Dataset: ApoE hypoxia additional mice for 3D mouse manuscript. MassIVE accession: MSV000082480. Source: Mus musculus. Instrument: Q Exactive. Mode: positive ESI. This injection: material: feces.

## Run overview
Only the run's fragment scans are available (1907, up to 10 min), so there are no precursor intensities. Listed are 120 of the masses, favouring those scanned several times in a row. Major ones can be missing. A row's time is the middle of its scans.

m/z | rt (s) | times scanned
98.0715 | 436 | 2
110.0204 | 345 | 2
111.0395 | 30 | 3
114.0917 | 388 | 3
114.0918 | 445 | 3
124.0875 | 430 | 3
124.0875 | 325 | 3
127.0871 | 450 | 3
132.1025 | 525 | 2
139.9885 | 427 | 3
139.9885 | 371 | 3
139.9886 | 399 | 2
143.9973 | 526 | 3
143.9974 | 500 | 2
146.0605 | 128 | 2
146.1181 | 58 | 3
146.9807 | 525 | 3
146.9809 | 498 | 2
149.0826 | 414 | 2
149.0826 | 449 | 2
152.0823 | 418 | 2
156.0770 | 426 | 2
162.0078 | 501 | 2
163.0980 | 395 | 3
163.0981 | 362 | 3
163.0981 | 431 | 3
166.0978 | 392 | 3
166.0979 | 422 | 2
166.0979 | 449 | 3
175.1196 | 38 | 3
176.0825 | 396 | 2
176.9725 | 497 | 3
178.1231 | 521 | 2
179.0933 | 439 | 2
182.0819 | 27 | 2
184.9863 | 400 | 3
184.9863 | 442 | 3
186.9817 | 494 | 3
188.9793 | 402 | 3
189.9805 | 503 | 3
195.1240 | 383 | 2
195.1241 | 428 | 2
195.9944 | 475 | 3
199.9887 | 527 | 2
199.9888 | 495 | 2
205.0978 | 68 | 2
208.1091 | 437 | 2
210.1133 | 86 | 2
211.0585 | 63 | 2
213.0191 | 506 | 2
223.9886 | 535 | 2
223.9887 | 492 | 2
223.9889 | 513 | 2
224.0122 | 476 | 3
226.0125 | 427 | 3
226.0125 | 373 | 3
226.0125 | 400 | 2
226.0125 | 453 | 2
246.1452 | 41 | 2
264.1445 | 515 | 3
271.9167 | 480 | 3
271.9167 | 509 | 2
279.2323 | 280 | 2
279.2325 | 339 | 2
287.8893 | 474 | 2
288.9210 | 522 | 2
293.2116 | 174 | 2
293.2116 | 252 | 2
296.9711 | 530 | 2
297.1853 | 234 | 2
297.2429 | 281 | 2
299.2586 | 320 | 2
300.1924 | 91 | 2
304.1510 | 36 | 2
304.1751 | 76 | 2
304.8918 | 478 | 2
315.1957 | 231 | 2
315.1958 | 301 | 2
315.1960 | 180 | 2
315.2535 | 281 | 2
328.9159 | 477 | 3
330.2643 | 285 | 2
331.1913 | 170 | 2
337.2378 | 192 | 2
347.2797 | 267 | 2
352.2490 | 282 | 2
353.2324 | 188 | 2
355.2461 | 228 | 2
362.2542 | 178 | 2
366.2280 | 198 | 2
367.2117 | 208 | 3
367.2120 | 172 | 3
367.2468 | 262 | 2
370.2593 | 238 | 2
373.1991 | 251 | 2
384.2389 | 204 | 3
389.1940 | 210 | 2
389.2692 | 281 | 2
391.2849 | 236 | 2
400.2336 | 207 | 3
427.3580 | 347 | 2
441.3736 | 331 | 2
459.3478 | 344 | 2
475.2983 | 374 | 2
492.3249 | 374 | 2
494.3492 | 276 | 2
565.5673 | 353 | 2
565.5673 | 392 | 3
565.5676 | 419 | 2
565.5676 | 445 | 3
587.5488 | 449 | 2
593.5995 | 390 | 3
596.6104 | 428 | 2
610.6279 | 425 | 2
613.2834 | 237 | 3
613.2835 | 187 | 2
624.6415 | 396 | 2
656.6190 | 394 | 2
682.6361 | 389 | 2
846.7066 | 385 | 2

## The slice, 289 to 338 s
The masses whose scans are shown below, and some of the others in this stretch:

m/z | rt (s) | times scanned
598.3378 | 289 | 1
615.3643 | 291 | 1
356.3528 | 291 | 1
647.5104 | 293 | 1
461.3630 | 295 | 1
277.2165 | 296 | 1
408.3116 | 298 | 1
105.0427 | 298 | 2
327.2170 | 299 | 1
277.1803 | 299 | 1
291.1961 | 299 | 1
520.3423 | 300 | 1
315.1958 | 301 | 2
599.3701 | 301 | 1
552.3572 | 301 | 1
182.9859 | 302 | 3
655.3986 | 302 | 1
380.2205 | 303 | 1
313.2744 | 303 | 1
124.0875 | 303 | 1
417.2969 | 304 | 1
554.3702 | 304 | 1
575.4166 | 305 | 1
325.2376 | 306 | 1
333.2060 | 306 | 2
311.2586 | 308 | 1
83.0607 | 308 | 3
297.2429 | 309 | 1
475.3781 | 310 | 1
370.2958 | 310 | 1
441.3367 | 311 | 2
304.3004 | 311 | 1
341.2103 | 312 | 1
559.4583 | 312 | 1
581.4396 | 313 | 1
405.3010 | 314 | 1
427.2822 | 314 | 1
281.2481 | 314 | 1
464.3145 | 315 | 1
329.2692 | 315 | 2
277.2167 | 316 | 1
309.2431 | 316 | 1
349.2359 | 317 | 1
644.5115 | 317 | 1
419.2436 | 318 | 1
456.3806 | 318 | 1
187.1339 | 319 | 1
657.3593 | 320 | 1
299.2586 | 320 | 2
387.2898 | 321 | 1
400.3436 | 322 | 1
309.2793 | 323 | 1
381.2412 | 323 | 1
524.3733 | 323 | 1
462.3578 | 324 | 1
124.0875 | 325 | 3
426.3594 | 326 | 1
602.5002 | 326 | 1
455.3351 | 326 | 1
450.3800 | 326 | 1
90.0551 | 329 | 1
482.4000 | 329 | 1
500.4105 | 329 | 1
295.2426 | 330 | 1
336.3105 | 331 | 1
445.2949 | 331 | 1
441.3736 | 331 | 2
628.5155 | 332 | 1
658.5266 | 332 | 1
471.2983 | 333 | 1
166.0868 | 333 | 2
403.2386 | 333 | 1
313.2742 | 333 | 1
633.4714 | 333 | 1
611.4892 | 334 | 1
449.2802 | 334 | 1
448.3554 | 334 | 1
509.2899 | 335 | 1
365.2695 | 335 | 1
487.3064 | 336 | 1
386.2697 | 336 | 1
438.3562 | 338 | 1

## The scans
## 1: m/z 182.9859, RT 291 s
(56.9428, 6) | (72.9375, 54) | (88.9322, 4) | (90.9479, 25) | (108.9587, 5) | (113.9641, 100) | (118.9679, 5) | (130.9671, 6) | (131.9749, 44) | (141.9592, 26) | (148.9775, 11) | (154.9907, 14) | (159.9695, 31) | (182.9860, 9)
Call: Likely inorganic or metal-containing ion. Confidence 0.80.

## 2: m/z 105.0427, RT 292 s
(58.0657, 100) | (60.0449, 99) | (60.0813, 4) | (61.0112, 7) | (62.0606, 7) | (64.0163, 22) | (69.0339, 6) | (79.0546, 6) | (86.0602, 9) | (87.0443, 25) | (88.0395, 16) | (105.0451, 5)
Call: Best ion formula, uncertain: C4H6N2Na+. This ion alone may not settle the call. Some main peaks are unassigned, so the spectrum may be mixed.

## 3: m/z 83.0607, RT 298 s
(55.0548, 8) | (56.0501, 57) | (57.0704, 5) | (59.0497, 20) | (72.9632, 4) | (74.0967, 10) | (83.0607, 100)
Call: [M+H]+ of C4H6N2; best candidate, uncertain: Fomepizole, Cc1cn[nH]c1. Confidence 0.63.
Peak formulas, by exact mass: 83.0607 = C4H7N2+ precursor | 56.0501 = C3H6N+ (HCN lost)
Candidates for C4H6N2 [M+H]+, with the chance of each: Fomepizole, Cc1cn[nH]c1 (63%) | 4-methylimidazole, Cc1cnc[nH]1 (6%) | something else (31%)

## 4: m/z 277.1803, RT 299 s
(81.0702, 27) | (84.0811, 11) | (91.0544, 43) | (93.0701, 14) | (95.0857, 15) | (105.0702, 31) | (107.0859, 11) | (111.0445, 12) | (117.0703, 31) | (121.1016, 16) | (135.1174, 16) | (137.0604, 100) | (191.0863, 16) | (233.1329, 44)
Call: By mass alone: 137.0604 C8H9O2+, 135.1174 C10H15+, 117.0703 C9H9+, 111.0445 C6H7O2+, 107.0859 C8H11+, 105.0702 C8H9+, 95.0857 C7H11+, 93.0701 C7H9+, 91.0544 C7H7+, 84.0811 C5H10N+, 81.0702 C6H9+. Commonly read as 91.0544 (benzyl or tropylium), though other structures fit. Formula: undetermined. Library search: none.

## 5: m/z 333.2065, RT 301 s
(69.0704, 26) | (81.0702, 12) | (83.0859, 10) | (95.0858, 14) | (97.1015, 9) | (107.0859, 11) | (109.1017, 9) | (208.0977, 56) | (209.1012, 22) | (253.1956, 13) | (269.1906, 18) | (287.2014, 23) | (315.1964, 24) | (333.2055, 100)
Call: Likely formula C20H28O4 ([M+H]+, ion C20H29O4+). Confidence 0.82.
Peak formulas, by exact mass: 333.2055 = C20H29O4+ precursor | 315.1964 = C20H27O3+ (H2O lost) | 287.2014 = C19H27O2+ (CH2O2 lost) | 269.1906 = C19H25O+ (CH2O2 + H2O lost) | 253.1956 = C19H25+ (CH4O4 lost) | 109.1017 = C8H13+ | 107.0859 = C8H11+ | 97.1015 = C7H13+ | 95.0858 = C7H11+ | 83.0859 = C6H11+ | 81.0702 = C6H9+ | 69.0704 = C5H9+
Candidates for C20H28O4 [M+H]+, with the chance of each: CC(C)c1ccc2c(c1)C(OO)CC1C(C)(C(=O)O)CCCC21C (6%) | C=CC1(C)CCC2=C(C(=O)CC3C(C)(C(=O)O)CCCC23C)C1O (4%) | C=C(C)C12C=C3CCC4C(C)(C(=O)O)CCCC4(C)C3(CC1)OO2 (4%) | something else (86%)

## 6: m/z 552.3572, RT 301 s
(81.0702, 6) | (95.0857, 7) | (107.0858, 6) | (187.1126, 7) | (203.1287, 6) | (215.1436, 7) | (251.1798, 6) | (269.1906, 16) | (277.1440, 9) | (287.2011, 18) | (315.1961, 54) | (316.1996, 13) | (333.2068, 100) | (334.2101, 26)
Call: By mass alone: 107.0858 C8H11+, 95.0857 C7H11+, 81.0702 C6H9+. Formula: undetermined. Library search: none.

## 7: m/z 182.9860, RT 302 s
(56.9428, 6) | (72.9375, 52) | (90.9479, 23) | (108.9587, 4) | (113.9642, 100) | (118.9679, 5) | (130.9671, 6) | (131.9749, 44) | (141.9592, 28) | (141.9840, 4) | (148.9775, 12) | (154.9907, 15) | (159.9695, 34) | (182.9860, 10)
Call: Likely inorganic or metal-containing ion. Confidence 0.80.

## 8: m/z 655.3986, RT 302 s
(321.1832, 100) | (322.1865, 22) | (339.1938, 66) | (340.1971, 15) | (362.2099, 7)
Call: Best ion formula, uncertain: C40H56NaO6+. Confidence 0.75.
Peak formulas, by exact mass: 339.1938 = C20H28NaO3+ | 321.1832 = C20H26NaO2+

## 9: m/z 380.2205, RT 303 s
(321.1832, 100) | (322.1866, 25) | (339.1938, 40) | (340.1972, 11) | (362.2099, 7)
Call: Tentative formulas, best first: C17H35NO6P+, score 0.64. Top candidate: [M+H]+ of C17H34NO6P. If C17H35NO6P+: fragments: 362.2099 C17H33NO5P+, 339.1938 C15H32O6P+, 321.1832 C15H30O5P+. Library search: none.

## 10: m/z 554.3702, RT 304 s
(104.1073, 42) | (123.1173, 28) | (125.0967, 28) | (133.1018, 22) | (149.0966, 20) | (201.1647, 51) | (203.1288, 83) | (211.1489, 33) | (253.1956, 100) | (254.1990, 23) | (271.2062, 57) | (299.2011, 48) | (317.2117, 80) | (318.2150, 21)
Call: Best ion formula, uncertain: C30H52NO8+. Confidence 0.70.
Peak formulas, by exact mass: 317.2117 = C20H29O3+ | 299.2011 = C20H27O2+ | 271.2062 = C19H27O+ | 253.1956 = C19H25+ | 211.1489 = C16H19+ | 203.1288 = C10H19O4+ | 201.1647 = C15H21+ | 149.0966 = C10H13O+ | 133.1018 = C10H13+ | 125.0967 = C8H13O+ | 123.1173 = C9H15+

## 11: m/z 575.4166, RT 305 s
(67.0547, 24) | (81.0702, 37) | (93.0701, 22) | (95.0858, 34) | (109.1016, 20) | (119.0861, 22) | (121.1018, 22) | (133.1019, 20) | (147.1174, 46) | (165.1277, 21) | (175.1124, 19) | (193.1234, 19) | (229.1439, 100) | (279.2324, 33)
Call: By mass alone: 165.1277 C11H17O+, 147.1174 C11H15+, 133.1019 C10H13+, 119.0861 C9H11+, 109.1016 C8H13+, 95.0858 C7H11+, 93.0701 C7H9+, 81.0702 C6H9+, 67.0547 C5H7+. Formula: undetermined. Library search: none.

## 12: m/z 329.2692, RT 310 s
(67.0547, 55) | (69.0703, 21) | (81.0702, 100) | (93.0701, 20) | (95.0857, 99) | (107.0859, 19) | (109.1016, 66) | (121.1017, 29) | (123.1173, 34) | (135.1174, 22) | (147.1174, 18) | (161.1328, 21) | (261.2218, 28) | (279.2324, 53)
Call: Likely formula C19H36O4 ([M+H]+, ion C19H37O4+). Confidence 0.86.
Peak formulas, by exact mass: 279.2324 = C18H31O2+ | 261.2218 = C18H29O+ | 161.1328 = C12H17+ | 147.1174 = C11H15+ | 135.1174 = C10H15+ | 123.1173 = C9H15+ | 109.1016 = C8H13+ | 107.0859 = C8H11+ | 95.0857 = C7H11+ | 93.0701 = C7H9+ | 81.0702 = C6H9+ | 69.0703 = C5H9+ | 67.0547 = C5H7+

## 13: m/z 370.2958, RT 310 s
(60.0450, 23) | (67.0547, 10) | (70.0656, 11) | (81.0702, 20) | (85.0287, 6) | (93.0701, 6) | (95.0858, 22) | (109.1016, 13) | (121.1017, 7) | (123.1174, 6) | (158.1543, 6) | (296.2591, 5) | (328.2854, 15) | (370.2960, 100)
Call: Best ion formula, uncertain: C21H40NO4+. Confidence 0.57.
Peak formulas, by exact mass: 370.2960 = C21H40NO4+ precursor | 328.2854 = C19H38NO3+ (C2H2O lost) | 296.2591 = C18H34NO2+ (C3H6O2 lost) | 158.1543 = C9H20NO+ | 123.1174 = C9H15+ | 109.1016 = C8H13+ | 95.0858 = C7H11+ | 93.0701 = C7H9+ | 85.0287 = C4H5O2+ | 81.0702 = C6H9+ | 70.0656 = C4H8N+ | 67.0547 = C5H7+ | 60.0450 = C2H6NO+

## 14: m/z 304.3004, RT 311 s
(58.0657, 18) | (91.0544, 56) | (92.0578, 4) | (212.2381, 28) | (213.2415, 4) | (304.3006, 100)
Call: Ion formula C21H38N+; adduct and structure open. Confidence 1.00.
Peak formulas, by exact mass: 304.3006 = C21H38N+ precursor | 212.2381 = C14H30N+ (C7H8 lost) | 91.0544 = C7H7+ | 58.0657 = C3H8N+

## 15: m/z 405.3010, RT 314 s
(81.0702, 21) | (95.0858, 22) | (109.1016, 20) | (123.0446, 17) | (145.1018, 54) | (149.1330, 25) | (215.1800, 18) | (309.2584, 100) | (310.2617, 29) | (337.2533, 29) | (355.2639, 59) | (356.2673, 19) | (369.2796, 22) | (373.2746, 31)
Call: Level 3: C25H40O4 | [M+H]+ | methyl (3alpha)-3-hydroxy-12-oxocholan-24-oate or isomer | COC(=O)CCC(C)C1CCC2C3CCC4CC(O)CCC4(C)C3CC(=O)C12C.
Peak formulas, by exact mass: 373.2746 = C24H37O3+ (CH4O lost) | 369.2796 = C25H37O2+ (2 H2O lost) | 355.2639 = C24H35O2+ | 337.2533 = C24H33O+ | 309.2584 = C23H33+ | 215.1800 = C16H23+ (C9H18O4 lost) | 149.1330 = C11H17+ | 145.1018 = C11H13+ | 109.1016 = C8H13+ | 95.0858 = C7H11+ | 81.0702 = C6H9+

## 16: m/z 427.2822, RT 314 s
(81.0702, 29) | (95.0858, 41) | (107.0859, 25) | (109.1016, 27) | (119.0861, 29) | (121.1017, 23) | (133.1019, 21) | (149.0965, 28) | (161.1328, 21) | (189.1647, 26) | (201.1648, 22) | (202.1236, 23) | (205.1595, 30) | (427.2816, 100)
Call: Comes out with scan 15, and together they fit one molecule, C25H40O4, as [M+H]+ there and [M+Na]+ here. methyl (3alpha)-3-hydroxy-12-oxocholan-24-oate, COC(=O)CCC(C)C1CCC2C3CCC4CC(O)CCC4(C)C3CC(=O)C12C or a close isomer (C25H40O4, [M+Na]+). This ion alone may not settle the call. Confidence 0.91.
Peak formulas, by exact mass: 427.2816 = C25H40NaO4+ precursor | 205.1595 = C14H21O+ | 201.1648 = C15H21+ | 189.1647 = C14H21+ | 161.1328 = C12H17+ | 149.0965 = C10H13O+ | 133.1019 = C10H13+ | 119.0861 = C9H11+ | 109.1016 = C8H13+ | 107.0859 = C8H11+ | 95.0858 = C7H11+ | 81.0702 = C6H9+

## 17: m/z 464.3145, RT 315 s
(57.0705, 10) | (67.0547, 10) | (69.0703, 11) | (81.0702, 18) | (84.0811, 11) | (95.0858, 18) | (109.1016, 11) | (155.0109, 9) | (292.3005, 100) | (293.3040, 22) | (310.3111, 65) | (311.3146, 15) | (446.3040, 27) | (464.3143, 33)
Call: Tentative: LPE O-18:2 (C23H46NO6P, [M+H]+). Double-bond position and branching are not determined.
Peak formulas, by exact mass: 464.3143 = C23H47NO6P+ precursor | 310.3111 = C20H40NO+ (C3H7O5P lost) | 292.3005 = C20H38N+ (C3H9O6P lost) | 155.0109 = C3H8O5P+ | 109.1016 = C8H13+ | 95.0858 = C7H11+ | 84.0811 = C5H10N+ | 81.0702 = C6H9+

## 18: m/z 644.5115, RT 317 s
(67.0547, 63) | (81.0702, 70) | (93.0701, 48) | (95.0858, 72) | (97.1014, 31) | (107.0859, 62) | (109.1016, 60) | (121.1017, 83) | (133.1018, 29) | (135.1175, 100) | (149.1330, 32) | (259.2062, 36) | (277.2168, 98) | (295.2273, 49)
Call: Likely formula C36H66O8 ([M+NH4]+, ion C36H70NO8+). Confidence 0.94. Likely class: Fatty Acyls.
Peak formulas, by exact mass: 295.2273 = C18H31O3+ | 277.2168 = C18H29O2+ | 259.2062 = C18H27O+ | 149.1330 = C11H17+ | 135.1175 = C10H15+ | 133.1018 = C10H13+ | 109.1016 = C8H13+ | 107.0859 = C8H11+ | 97.1014 = C7H13+ | 95.0858 = C7H11+ | 93.0701 = C7H9+ | 81.0702 = C6H9+ | 67.0547 = C5H7+

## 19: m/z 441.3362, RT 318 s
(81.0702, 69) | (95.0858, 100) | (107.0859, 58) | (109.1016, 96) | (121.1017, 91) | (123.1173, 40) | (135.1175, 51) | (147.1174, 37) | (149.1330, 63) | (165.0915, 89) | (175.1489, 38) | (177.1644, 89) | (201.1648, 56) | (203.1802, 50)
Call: Level 3: related to the [M+H-2H2O]+ ion of Obeticholic acid, CCC1C(O)C2C3CCC(C(C)CCC(=O)O)C3(C)CCC2C2(C)CCC(O)CC12, with +C3H4O (+56.0262 Da). (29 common, 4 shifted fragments) That gives C29H45O3+. The scaffold is a hypothesis.
Peak formulas, by exact mass: 203.1802 = C15H23+ | 201.1648 = C15H21+ | 177.1644 = C13H21+ | 175.1489 = C13H19+ | 149.1330 = C11H17+ | 147.1174 = C11H15+ | 135.1175 = C10H15+ | 123.1173 = C9H15+ | 109.1016 = C8H13+ | 107.0859 = C8H11+ | 95.0858 = C7H11+ | 81.0702 = C6H9+

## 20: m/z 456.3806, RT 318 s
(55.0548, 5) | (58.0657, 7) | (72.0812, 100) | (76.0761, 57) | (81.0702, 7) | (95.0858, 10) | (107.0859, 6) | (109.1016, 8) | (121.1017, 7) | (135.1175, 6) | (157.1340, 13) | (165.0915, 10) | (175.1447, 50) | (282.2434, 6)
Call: Best ion formula, uncertain: C25H50N3O4+. Confidence 0.53.
Peak formulas, by exact mass: 282.2434 = C17H32NO2+ (C8H18N2O2 lost) | 175.1447 = C8H19N2O2+ | 165.0915 = C10H13O2+ | 157.1340 = C8H17N2O+ | 135.1175 = C10H15+ | 109.1016 = C8H13+ | 107.0859 = C8H11+ | 95.0858 = C7H11+ | 81.0702 = C6H9+ | 76.0761 = C3H10NO+ | 72.0812 = C4H10N+ | 58.0657 = C3H8N+ | 55.0548 = C4H7+

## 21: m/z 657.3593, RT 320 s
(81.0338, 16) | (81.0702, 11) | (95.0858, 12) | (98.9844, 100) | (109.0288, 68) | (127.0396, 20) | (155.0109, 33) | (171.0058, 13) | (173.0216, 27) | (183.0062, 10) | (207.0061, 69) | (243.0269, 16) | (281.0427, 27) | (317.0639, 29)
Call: By mass alone: 127.0396 C6H7O3+, 109.0288 C6H5O2+, 95.0858 C7H11+, 81.0702 C6H9+, 81.0338 C5H5O+. Formula: undetermined. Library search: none.

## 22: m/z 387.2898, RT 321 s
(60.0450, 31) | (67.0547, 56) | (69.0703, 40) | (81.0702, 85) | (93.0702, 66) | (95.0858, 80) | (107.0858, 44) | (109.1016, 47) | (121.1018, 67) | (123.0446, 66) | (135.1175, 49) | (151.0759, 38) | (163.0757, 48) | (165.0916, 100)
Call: Best ion formula, uncertain: C25H39O3+. Confidence 0.70.
Peak formulas, by exact mass: 165.0916 = C10H13O2+ | 163.0757 = C10H11O2+ | 151.0759 = C9H11O2+ | 135.1175 = C10H15+ | 123.0446 = C7H7O2+ | 109.1016 = C8H13+ | 107.0858 = C8H11+ | 95.0858 = C7H11+ | 93.0702 = C7H9+ | 81.0702 = C6H9+ | 69.0703 = C5H9+ | 67.0547 = C5H7+

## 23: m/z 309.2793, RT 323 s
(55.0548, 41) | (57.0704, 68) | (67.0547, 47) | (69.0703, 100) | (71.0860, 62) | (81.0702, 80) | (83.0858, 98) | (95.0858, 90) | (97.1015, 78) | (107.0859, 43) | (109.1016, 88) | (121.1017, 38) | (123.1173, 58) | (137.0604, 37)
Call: Ion formula C20H37O2+; adduct and structure open. Confidence 1.00. Likely class: Fatty Acyls.
Peak formulas, by exact mass: 123.1173 = C9H15+ (C11H22O2 lost) | 109.1016 = C8H13+ | 107.0859 = C8H11+ | 97.1015 = C7H13+ | 95.0858 = C7H11+ | 83.0858 = C6H11+ | 81.0702 = C6H9+ | 71.0860 = C5H11+ | 69.0703 = C5H9+ | 67.0547 = C5H7+ | 57.0704 = C4H9+ | 55.0548 = C4H7+

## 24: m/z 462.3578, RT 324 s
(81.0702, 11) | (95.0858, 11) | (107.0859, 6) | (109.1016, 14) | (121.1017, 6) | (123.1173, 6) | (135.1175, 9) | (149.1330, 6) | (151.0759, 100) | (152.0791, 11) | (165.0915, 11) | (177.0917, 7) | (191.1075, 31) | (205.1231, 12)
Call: Likely formula C28H44O4 ([M+NH4]+, ion C28H48NO4+). Confidence 0.98.
Peak formulas, by exact mass: 205.1231 = C13H17O2+ | 191.1075 = C12H15O2+ | 177.0917 = C11H13O2+ | 165.0915 = C10H13O2+ | 151.0759 = C9H11O2+ | 149.1330 = C11H17+ | 135.1175 = C10H15+ | 123.1173 = C9H15+ | 109.1016 = C8H13+ | 107.0859 = C8H11+ | 95.0858 = C7H11+ | 81.0702 = C6H9+

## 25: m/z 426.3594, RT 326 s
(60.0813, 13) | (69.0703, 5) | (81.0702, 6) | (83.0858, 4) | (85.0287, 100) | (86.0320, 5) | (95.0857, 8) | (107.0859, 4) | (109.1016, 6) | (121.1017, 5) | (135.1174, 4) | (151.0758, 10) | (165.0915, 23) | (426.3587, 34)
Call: CAR 18:1, C25H47NO4, [M+H]+; acylcarnitine by its class-specific fragments. The chain is known only by its carbons and double bonds.
Peak formulas, by exact mass: 426.3587 = C25H48NO4+ precursor | 165.0915 = C10H13O2+ | 151.0758 = C9H11O2+ | 135.1174 = C10H15+ | 109.1016 = C8H13+ | 107.0859 = C8H11+ | 95.0857 = C7H11+ | 85.0287 = C4H5O2+ | 81.0702 = C6H9+ | 69.0703 = C5H9+ | 60.0813 = C3H10N+

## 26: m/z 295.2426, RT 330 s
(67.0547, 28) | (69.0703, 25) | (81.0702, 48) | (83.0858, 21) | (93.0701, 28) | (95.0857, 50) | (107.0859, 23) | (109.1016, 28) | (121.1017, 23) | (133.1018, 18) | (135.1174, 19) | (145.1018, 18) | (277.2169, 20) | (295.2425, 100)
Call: Tentative formulas, best first: C22H31+, score 0.86. If C22H31+: fragments: 145.1018 C11H13+, 135.1174 C10H15+, 133.1018 C10H13+, 109.1016 C8H13+, 107.0859 C8H11+, 95.0857 C7H11+, 93.0701 C7H9+, 83.0858 C6H11+, 81.0702 C6H9+, 69.0703 C5H9+, 67.0547 C5H7+. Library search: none.

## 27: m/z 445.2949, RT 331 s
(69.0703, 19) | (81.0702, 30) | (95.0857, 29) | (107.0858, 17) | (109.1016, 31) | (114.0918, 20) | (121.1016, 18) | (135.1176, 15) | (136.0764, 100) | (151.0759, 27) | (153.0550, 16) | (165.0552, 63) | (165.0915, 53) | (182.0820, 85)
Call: By mass alone: 153.0550 C8H9O3+, 151.0759 C9H11O2+, 136.0764 C8H10NO+, 135.1176 C10H15+, 114.0918 C6H12NO+, 109.1016 C8H13+, 107.0858 C8H11+, 95.0857 C7H11+, 81.0702 C6H9+, 69.0703 C5H9+. Commonly read as 136.0764 (tyrosine immonium), though other structures fit. Tentative formulas, best first: C22H42ClN4O3+, score 0.20. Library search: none.

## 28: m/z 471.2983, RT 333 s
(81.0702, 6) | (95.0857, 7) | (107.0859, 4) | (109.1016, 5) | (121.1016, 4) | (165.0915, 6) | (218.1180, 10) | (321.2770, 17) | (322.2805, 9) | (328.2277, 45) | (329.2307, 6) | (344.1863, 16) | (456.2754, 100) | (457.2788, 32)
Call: By mass alone: 109.1016 C8H13+, 95.0857 C7H11+, 81.0702 C6H9+. Formula: undetermined. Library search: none.

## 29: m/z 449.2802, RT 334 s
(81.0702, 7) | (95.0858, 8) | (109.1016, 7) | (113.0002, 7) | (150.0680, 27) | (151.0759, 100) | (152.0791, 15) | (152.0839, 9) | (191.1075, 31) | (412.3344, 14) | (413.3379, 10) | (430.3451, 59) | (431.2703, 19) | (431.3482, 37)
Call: Losses from the precursor: H2O to 431.2703. By mass alone: 151.0759 C9H11O2+, 109.1016 C8H13+, 95.0858 C7H11+, 81.0702 C6H9+. Formula: undetermined. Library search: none.

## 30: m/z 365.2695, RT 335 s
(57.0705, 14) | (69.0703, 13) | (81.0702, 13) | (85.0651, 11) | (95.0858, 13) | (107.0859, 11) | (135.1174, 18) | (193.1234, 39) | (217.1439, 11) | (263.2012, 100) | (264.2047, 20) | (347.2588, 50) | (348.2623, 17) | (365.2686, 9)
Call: Ion formula C22H37O4+; adduct and structure open. Confidence 0.97.
Peak formulas, by exact mass: 365.2686 = C22H37O4+ precursor | 347.2588 = C22H35O3+ (H2O lost) | 263.2012 = C17H27O2+ (C5H10O2 lost) | 217.1439 = C11H21O4+ (C11H16 lost) | 193.1234 = C12H17O2+ (C10H20O2 lost) | 135.1174 = C10H15+ | 107.0859 = C8H11+ | 95.0858 = C7H11+ | 85.0651 = C5H9O+ | 81.0702 = C6H9+ | 69.0703 = C5H9+ | 57.0705 = C4H9+

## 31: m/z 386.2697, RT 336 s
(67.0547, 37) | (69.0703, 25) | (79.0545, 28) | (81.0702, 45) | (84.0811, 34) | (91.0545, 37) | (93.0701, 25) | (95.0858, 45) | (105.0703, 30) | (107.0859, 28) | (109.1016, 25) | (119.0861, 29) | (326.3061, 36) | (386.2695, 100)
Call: Ion formula C24H36NO3+; adduct and structure open. Confidence 0.92.
Peak formulas, by exact mass: 386.2695 = C24H36NO3+ precursor | 119.0861 = C9H11+ | 109.1016 = C8H13+ | 107.0859 = C8H11+ | 105.0703 = C8H9+ | 95.0858 = C7H11+ | 93.0701 = C7H9+ | 91.0545 = C7H7+ | 84.0811 = C5H10N+ | 81.0702 = C6H9+ | 79.0545 = C6H7+ | 69.0703 = C5H9+ | 67.0547 = C5H7+

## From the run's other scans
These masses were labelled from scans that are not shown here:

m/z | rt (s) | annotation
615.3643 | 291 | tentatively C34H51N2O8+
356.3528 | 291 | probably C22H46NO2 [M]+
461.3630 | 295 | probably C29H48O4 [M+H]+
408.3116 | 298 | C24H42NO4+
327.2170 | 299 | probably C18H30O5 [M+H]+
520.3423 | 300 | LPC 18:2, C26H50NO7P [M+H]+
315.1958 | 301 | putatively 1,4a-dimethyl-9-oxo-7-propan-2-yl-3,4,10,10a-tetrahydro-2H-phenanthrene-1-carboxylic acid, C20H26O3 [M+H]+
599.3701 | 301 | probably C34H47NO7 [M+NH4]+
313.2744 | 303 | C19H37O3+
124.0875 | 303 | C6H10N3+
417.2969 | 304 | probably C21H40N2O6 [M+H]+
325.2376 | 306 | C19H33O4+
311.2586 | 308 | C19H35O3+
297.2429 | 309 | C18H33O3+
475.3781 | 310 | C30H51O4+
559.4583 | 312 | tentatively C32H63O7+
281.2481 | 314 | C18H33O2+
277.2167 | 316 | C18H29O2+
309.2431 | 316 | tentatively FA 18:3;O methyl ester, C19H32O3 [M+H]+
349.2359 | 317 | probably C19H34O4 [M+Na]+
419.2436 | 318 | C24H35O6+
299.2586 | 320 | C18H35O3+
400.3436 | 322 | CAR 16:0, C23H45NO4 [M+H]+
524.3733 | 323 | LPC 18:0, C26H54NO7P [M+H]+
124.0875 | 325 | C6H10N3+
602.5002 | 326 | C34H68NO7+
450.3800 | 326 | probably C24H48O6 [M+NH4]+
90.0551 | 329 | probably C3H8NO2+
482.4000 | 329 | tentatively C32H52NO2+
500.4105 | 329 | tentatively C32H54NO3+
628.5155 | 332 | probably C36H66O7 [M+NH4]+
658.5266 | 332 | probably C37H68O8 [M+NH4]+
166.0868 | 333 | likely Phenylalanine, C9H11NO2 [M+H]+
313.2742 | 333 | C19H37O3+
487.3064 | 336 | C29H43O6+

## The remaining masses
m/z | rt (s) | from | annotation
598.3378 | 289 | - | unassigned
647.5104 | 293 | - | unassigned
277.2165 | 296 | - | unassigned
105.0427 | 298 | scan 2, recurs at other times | tentatively C4H6N2Na+ (the spectrum may be mixed) (perhaps background, or a peak's tail)
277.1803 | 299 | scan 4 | unassigned
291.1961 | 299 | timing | probably [M+H-2H2O]+ of the molecule that gives 327.2170 (C18H30O5)
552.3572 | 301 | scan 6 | unassigned
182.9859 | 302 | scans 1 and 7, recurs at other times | probably an inorganic or metal-containing ion (perhaps background, or a peak's tail)
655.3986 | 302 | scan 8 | tentatively C40H56NaO6+
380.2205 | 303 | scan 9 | unassigned
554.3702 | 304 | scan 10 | tentatively C30H52NO8+
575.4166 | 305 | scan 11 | unassigned
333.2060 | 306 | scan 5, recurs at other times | probably C20H28O4 [M+H]+ (perhaps background, or a peak's tail)
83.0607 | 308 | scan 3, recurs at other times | tentatively Fomepizole, C4H6N2 [M+H]+ (perhaps background, or a peak's tail)
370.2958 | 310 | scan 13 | tentatively C21H40NO4+
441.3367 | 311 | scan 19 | C29H45O3+
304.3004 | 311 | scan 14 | C21H38N+
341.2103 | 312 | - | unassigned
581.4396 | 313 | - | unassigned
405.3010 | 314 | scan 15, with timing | probably [M+H]+ of the molecule that gives 427.2822 (C25H40O4)
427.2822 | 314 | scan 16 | likely methyl (3alpha)-3-hydroxy-12-oxocholan-24-oate or an isomer, C25H40O4 [M+Na]+
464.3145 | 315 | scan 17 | tentatively LPE O-18:2 or an isomer, C23H46NO6P [M+H]+
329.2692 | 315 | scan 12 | probably C19H36O4 [M+H]+
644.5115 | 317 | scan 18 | probably C36H66O8 [M+NH4]+
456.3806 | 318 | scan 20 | tentatively C25H50N3O4+
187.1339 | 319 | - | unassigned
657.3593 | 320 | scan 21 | unassigned
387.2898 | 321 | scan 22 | tentatively C25H39O3+
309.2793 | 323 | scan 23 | C20H37O2+
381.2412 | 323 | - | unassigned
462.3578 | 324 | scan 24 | probably C28H44O4 [M+NH4]+
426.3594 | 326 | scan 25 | CAR 18:1, C25H47NO4 [M+H]+
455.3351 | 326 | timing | probably [M+Na]+ of the molecule that gives 450.3800 (C24H48O6)
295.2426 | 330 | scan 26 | unassigned
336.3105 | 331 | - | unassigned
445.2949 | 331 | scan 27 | unassigned
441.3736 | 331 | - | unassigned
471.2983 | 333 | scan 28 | unassigned
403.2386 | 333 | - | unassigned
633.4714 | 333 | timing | probably [M+Na]+ of the molecule that gives 628.5155 (C36H66O7)
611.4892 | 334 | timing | probably [M+H]+ of the molecule that gives 628.5155 (C36H66O7)
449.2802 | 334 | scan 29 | unassigned
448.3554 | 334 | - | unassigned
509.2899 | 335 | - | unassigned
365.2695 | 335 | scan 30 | C22H37O4+
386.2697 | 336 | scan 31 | C24H36NO3+
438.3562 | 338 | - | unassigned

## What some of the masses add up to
- At 299 s, 2 masses probably come from one molecule, C18H30O5: 327.2170 [M+H]+ and 291.1961 [M+H-2H2O]+.
- At 314 s, 2 masses probably come from one molecule, likely methyl (3alpha)-3-hydroxy-12-oxocholan-24-oate or an isomer (C25H40O4): 427.2822 [M+Na]+ and 405.3010 [M+H]+.
- At 326 s, 2 masses probably come from one molecule, C24H48O6: 450.3800 [M+NH4]+ and 455.3351 [M+Na]+.
- At 332 s, 3 masses probably come from one molecule, C36H66O7: 628.5155 [M+NH4]+, 611.4892 [M+H]+ and 633.4714 [M+Na]+.